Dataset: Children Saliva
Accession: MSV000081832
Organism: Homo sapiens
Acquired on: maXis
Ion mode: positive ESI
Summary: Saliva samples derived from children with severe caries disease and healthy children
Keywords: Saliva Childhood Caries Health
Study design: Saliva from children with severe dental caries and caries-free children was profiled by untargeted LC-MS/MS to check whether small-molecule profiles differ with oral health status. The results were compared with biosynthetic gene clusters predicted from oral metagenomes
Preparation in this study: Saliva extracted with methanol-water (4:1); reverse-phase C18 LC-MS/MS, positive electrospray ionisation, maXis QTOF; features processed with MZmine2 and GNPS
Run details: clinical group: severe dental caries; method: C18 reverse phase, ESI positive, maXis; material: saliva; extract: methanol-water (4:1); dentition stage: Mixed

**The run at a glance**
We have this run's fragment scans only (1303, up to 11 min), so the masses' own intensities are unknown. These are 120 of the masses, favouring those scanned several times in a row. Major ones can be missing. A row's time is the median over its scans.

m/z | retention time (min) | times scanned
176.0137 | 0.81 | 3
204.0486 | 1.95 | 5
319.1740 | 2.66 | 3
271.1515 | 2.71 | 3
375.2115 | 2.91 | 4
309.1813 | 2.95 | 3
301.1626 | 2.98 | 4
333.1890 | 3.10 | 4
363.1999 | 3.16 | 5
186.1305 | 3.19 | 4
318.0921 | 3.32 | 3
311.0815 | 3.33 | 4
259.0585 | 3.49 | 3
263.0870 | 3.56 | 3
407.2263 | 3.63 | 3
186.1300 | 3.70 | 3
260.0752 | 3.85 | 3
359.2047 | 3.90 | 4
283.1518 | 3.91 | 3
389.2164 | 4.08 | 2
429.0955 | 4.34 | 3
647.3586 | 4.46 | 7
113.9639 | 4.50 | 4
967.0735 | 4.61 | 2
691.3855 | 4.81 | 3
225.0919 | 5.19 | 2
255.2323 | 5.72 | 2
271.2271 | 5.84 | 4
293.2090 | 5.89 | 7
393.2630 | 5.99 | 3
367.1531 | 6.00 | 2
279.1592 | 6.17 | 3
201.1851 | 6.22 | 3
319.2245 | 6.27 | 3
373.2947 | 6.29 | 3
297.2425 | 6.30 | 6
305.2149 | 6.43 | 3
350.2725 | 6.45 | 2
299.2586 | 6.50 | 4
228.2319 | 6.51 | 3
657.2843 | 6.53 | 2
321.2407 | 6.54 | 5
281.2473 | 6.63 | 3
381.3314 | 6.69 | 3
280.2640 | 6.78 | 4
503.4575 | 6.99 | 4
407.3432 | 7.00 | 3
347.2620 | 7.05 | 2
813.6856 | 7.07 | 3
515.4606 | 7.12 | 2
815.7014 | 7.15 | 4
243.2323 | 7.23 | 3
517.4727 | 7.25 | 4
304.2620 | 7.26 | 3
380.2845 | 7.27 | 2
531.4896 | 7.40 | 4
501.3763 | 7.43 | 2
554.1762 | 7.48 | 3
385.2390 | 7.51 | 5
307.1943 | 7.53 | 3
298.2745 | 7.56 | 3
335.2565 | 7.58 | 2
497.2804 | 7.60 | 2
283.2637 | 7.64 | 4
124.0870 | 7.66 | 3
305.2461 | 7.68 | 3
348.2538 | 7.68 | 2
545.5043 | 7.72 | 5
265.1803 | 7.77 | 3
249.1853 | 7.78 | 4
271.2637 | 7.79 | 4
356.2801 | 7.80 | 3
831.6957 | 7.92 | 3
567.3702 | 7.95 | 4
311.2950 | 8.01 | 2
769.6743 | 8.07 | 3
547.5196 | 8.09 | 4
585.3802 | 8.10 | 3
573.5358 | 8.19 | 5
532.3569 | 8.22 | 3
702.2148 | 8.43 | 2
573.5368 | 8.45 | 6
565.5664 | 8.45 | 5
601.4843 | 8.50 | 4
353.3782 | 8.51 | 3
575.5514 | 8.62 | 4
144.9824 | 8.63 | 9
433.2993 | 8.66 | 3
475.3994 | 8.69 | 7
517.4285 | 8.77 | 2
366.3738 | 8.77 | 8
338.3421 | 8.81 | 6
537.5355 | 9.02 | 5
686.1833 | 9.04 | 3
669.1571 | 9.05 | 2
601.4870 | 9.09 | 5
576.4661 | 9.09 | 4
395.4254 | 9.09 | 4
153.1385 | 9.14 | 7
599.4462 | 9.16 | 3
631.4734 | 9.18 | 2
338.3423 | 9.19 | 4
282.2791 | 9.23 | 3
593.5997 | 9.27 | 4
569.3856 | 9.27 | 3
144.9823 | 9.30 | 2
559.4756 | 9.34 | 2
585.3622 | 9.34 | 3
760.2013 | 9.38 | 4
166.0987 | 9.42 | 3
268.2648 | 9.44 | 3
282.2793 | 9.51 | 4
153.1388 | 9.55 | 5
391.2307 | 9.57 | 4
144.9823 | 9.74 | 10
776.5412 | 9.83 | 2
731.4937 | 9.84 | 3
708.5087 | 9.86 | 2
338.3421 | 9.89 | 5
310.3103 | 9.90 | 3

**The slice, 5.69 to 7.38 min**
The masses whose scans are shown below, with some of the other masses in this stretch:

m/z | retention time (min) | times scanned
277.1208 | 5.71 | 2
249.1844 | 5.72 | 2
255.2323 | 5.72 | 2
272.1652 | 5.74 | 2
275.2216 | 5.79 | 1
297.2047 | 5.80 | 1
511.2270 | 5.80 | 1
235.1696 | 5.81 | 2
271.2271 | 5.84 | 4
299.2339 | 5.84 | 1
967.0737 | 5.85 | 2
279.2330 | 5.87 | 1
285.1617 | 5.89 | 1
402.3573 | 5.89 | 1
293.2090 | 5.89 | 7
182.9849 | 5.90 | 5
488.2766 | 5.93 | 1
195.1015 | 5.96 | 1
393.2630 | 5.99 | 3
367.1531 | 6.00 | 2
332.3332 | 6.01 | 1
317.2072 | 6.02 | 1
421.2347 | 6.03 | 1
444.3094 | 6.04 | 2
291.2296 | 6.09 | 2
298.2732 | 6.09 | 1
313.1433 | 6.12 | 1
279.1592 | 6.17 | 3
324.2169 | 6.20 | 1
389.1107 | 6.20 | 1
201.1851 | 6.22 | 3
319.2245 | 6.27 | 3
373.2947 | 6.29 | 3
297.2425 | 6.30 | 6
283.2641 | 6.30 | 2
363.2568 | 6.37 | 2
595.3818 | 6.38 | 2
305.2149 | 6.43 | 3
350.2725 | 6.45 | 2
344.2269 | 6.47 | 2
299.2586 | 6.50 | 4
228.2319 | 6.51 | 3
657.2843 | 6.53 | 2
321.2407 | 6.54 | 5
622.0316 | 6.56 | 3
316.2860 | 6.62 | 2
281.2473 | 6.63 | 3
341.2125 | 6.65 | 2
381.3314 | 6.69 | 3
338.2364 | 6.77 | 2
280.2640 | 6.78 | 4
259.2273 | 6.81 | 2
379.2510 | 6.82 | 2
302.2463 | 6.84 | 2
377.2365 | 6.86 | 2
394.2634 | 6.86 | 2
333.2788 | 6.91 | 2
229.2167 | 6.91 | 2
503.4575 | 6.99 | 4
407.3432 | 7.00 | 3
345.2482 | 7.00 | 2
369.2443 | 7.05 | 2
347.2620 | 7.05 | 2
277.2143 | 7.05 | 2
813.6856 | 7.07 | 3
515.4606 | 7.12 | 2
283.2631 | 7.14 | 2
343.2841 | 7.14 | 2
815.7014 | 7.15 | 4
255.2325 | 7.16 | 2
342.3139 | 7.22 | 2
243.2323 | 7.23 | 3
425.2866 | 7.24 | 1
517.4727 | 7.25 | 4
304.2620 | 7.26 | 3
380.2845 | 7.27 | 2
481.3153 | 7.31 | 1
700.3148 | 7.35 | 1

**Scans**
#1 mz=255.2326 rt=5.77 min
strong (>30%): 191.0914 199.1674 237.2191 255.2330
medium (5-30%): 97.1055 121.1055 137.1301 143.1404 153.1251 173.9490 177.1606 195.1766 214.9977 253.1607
Composition C16H31O2+; not identified further. Much of the strong signal is not assigned to this ion.

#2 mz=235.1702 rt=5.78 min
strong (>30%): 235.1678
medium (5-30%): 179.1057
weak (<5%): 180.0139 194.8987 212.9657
C15H23O2+; most likely C15H22O2 as [M+H]+. No structure assigned. Estimated probability 0.82.
Annotated peaks: 179.1057 C11H15O2+; 235.1678 C15H23O2+ (precursor)

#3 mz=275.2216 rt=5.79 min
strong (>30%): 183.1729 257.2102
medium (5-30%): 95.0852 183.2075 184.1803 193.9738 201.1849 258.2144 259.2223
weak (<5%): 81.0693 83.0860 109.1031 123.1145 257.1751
Tentatively the lipid MG 12:0 (C15H30O4, [M+H]+). This scan alone may not settle the call. Estimated probability 0.51.
Annotated peaks: 81.0693 C6H9+; 95.0852 C7H11+; 201.1849 C12H25O2+; 257.2102 C15H29O3+

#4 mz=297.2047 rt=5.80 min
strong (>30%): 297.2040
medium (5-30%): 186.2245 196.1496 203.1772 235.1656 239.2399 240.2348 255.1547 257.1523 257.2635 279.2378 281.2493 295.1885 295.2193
Appears at about the same time as scan 3, and the two masses fit one molecule, C15H30O4, as [M+H]+ there and [M+Na]+ here. That would make the ion C15H30NaO4+.

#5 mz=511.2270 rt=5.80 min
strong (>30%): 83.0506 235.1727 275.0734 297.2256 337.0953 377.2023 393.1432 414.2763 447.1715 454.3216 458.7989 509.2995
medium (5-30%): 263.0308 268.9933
Tentative composition C29H36O6P+. This scan alone may not settle the call.

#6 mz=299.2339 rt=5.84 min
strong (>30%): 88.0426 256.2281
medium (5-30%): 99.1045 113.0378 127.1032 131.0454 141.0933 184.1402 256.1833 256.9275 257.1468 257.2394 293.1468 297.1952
Neutral losses: HNCO to 256.2281.

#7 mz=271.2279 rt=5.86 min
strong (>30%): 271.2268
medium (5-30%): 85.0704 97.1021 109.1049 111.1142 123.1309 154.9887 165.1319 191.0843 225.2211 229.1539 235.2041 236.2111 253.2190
Tentative composition C16H31O3+.

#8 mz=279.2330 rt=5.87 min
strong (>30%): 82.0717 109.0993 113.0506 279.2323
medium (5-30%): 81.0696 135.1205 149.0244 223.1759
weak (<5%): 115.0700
Tentative composition C18H31O2+. This scan alone may not settle the call.

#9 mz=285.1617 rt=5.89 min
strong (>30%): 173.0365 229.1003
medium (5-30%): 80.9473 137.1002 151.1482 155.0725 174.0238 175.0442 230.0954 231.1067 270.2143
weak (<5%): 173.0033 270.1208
Tentative composition C15H26O3P+. This scan alone may not settle the call.

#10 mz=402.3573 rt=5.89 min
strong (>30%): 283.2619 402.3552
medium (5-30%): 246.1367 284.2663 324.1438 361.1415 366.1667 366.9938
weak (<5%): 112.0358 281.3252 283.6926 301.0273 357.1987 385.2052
Tentative composition C23H48NO4+. Estimated probability 0.57.
Annotated peaks: 283.2619 C18H35O2+; 402.3552 C23H48NO4+ (precursor)

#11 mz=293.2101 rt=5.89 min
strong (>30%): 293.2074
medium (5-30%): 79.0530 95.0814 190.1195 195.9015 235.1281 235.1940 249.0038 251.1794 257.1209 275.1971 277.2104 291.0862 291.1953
Tentative composition C16H30NaO3+. This ion alone may not settle the call.

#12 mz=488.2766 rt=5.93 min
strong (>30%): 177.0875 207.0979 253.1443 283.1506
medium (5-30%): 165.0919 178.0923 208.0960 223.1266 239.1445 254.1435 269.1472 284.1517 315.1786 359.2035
Fragments with one fitting formula: 165.0919 C10H13O2+.

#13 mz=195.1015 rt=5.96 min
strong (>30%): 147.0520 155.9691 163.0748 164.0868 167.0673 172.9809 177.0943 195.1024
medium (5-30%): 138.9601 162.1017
Tentative composition C11H15O3+.

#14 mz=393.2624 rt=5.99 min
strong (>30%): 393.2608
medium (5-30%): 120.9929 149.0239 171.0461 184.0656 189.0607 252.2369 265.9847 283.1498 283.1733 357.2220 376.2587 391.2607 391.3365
Tentative composition C21H38NaO5+. This ion alone may not settle the call.

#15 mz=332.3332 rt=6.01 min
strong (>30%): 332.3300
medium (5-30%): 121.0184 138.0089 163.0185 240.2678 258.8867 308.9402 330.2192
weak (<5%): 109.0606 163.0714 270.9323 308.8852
[M]+ of C23H42N; a weak lead is Benzyl-dimethyl-tetradecylammonium, CCCCCCCCCCCCCC[N+](C)(C)Cc1ccccc1 or something close to it.

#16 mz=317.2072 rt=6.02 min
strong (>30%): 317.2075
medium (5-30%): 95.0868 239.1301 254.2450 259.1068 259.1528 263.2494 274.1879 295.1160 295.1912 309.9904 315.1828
Tentative composition C18H30NaO3+. This ion alone may not settle the call.

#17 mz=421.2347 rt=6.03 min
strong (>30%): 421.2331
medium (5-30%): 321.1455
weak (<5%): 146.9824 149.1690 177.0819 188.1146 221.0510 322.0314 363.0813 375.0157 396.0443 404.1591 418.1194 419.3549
Tentatively Tri(butoxyethyl)phosphate, CCCCOCCOP(=O)(OCCOCCCC)OCCOCCCC (C18H39O7P, [M+Na]+).

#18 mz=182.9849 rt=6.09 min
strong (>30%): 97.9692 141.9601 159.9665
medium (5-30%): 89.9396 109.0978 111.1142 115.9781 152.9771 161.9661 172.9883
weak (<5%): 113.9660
Probably not a sample metabolite as such: iron adduct ion, FeC5H7N2O2+. Estimated probability 0.70.

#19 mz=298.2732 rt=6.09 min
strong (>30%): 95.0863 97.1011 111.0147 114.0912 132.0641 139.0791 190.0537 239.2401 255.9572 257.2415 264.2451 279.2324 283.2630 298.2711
Fragments with one fitting formula: 97.1011 C7H13+, 95.0863 C7H11+. Ranked ion formulas (unconfirmed): C18H36NO2+ 0.25.

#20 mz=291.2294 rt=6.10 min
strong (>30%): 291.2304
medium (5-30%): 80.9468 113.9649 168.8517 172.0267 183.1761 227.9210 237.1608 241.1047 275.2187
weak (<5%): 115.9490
Tentative composition C17H32NaO2+. This ion alone may not settle the call.

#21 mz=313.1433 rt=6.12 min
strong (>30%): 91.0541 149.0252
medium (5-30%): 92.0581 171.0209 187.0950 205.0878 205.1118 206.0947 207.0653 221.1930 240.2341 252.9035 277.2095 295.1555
[M+H]+ of C19H20O4; probably Benzyl butyl phthalate, CCCCOC(=O)c1ccccc1C(=O)OCc1ccccc1 or a near isomer. Estimated probability 0.87. Likely class: Benzene and substituted derivatives.
Annotated peaks: 91.0541 C7H7+; 187.0950 C9H15O4+; 207.0653 C11H11O4+

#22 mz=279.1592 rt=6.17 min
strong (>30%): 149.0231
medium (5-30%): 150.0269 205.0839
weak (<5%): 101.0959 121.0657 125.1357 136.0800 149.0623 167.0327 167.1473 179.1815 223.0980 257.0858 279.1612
C16H23O4+; most likely C16H22O4 as [M+H]+. No structure assigned. This scan alone may not settle the call. Estimated probability 0.92.
Annotated peaks: 149.0231 C8H5O3+; 279.1612 C16H23O4+ (precursor)
Structure candidates for C16H22O4 [M+H]+, most likely first: Dibutyl phthalate, CCCCOC(=O)c1ccccc1C(=O)OCCCC (0.08); Diisobutyl phthalate, CC(C)COC(=O)c1ccccc1C(=O)OCC(C)C (0.03); none of these (0.89)

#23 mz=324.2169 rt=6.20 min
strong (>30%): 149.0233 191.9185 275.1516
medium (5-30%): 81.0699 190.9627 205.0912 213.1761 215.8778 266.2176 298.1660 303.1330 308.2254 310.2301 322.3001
Tentative composition C18H30NO4+. Much of the strong signal is not assigned to this ion.

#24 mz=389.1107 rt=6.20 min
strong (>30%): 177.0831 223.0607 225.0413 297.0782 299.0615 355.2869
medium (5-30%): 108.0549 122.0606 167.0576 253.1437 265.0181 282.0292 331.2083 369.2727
Fragments with one fitting formula: 122.0606 C7H8NO+, 108.0549 C5H6N3+. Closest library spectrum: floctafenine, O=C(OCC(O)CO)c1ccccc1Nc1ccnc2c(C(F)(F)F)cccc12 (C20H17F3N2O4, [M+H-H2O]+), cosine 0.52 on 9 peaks; too weak to name it.

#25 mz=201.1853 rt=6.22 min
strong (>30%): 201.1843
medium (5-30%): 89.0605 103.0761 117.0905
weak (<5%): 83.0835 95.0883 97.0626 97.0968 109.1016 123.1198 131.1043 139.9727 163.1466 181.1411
Composition C12H25O2+; not identified further. This scan alone may not settle the call.

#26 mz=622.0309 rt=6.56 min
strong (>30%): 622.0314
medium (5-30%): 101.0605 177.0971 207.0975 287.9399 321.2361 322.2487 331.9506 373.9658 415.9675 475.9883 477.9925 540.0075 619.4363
Fragments with one fitting formula: 101.0605 C5H9O2+.

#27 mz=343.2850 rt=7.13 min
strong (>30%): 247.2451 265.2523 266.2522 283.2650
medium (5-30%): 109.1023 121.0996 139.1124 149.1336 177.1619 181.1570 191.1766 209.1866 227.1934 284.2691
Tentative composition C20H39O4+. The call may need more than this one scan.

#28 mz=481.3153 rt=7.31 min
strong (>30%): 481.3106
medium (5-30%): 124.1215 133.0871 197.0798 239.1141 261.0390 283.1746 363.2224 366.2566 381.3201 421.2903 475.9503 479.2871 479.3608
Unknown.

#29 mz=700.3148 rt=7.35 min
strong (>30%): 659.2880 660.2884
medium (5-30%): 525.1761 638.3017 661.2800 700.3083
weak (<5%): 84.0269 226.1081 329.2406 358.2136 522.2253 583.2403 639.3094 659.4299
Not annotated.

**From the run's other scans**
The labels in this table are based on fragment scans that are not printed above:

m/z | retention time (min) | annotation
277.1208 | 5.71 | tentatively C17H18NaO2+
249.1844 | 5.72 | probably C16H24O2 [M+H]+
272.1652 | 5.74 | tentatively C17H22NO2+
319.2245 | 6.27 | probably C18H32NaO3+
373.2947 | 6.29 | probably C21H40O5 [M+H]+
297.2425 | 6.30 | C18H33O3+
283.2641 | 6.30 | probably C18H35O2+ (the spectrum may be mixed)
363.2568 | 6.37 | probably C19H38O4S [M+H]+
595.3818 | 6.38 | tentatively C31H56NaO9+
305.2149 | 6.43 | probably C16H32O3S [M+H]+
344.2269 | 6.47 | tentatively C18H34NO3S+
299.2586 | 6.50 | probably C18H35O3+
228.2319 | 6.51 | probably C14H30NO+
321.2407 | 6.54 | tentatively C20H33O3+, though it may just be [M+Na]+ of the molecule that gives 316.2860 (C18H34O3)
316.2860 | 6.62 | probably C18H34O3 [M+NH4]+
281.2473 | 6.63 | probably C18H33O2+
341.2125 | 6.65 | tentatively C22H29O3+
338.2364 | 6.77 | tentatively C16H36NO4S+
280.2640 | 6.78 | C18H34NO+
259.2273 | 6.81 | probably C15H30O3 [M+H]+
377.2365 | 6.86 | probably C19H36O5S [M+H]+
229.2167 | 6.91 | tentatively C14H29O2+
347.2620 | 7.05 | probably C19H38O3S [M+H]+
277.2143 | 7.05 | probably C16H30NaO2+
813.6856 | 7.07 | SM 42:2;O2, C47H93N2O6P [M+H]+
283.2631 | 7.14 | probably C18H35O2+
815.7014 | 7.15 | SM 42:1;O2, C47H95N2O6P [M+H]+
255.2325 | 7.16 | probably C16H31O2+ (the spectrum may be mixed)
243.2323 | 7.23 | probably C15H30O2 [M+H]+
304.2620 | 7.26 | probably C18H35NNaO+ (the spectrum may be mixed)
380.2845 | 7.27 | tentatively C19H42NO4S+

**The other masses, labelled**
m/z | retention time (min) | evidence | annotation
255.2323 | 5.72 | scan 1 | probably C16H31O2+ (the spectrum may be mixed)
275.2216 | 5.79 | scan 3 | tentatively MG 12:0, C15H30O4 [M+H]+
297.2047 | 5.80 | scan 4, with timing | probably [M+Na]+ of the molecule that gives 275.2216 (tentatively MG 12:0)
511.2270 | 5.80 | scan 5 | tentatively C29H36O6P+
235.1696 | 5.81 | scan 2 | probably C15H22O2 [M+H]+
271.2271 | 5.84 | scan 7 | tentatively C16H31O3+
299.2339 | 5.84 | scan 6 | no label
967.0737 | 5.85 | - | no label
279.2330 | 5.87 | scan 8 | tentatively C18H31O2+
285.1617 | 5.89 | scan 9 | tentatively C15H26O3P+
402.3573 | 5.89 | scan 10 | tentatively C23H48NO4+
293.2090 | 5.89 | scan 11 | tentatively C16H30NaO3+
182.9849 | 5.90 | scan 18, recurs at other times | probably an iron adduct ion (perhaps background, or a peak's tail)
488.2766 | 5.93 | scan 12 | no label
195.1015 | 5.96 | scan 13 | tentatively C11H15O3+
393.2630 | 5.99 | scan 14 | tentatively C21H38NaO5+
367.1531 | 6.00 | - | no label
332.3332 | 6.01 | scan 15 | tentatively Benzyl-dimethyl-tetradecylammonium or an isomer, C23H42N [M]+, usually a lab contaminant
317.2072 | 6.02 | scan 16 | tentatively C18H30NaO3+
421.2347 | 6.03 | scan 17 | tentatively Tri(butoxyethyl)phosphate, C18H39O7P [M+Na]+, usually a lab contaminant
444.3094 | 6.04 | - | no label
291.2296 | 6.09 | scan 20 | tentatively C17H32NaO2+
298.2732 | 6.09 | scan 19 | no label
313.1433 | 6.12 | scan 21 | likely Benzyl butyl phthalate or an isomer, C19H20O4 [M+H]+, usually a lab contaminant
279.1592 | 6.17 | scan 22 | probably C16H22O4 [M+H]+
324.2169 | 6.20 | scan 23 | tentatively C18H30NO4+ (the spectrum may be mixed)
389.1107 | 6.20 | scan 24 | no label
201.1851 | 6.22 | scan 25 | probably C12H25O2+
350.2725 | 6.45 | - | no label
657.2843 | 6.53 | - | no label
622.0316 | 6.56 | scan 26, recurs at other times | no label (perhaps background, or a peak's tail)
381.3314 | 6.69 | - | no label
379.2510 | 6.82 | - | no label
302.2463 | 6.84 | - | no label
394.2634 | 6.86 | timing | probably [M+NH4]+ of the molecule that gives 377.2365 (C19H36O5S)
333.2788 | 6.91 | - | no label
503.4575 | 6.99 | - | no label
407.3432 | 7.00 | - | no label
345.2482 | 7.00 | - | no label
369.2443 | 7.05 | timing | probably [M+Na]+ of the molecule that gives 347.2620 (C19H38O3S)
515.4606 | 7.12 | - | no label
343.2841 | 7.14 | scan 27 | tentatively C20H39O4+
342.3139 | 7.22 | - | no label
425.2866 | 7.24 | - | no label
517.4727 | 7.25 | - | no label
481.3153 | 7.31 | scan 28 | no label
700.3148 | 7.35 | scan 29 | no label

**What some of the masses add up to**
- At 5.79 min, 2 masses probably come from one molecule, tentatively MG 12:0 (C15H30O4): 275.2216 [M+H]+ and 297.2047 [M+Na]+.
- At 6.86 min, 2 masses probably come from one molecule, C19H36O5S: 377.2365 [M+H]+ and 394.2634 [M+NH4]+.
- At 7.05 min, 2 masses probably come from one molecule, C19H38O3S: 347.2620 [M+H]+ and 369.2443 [M+Na]+.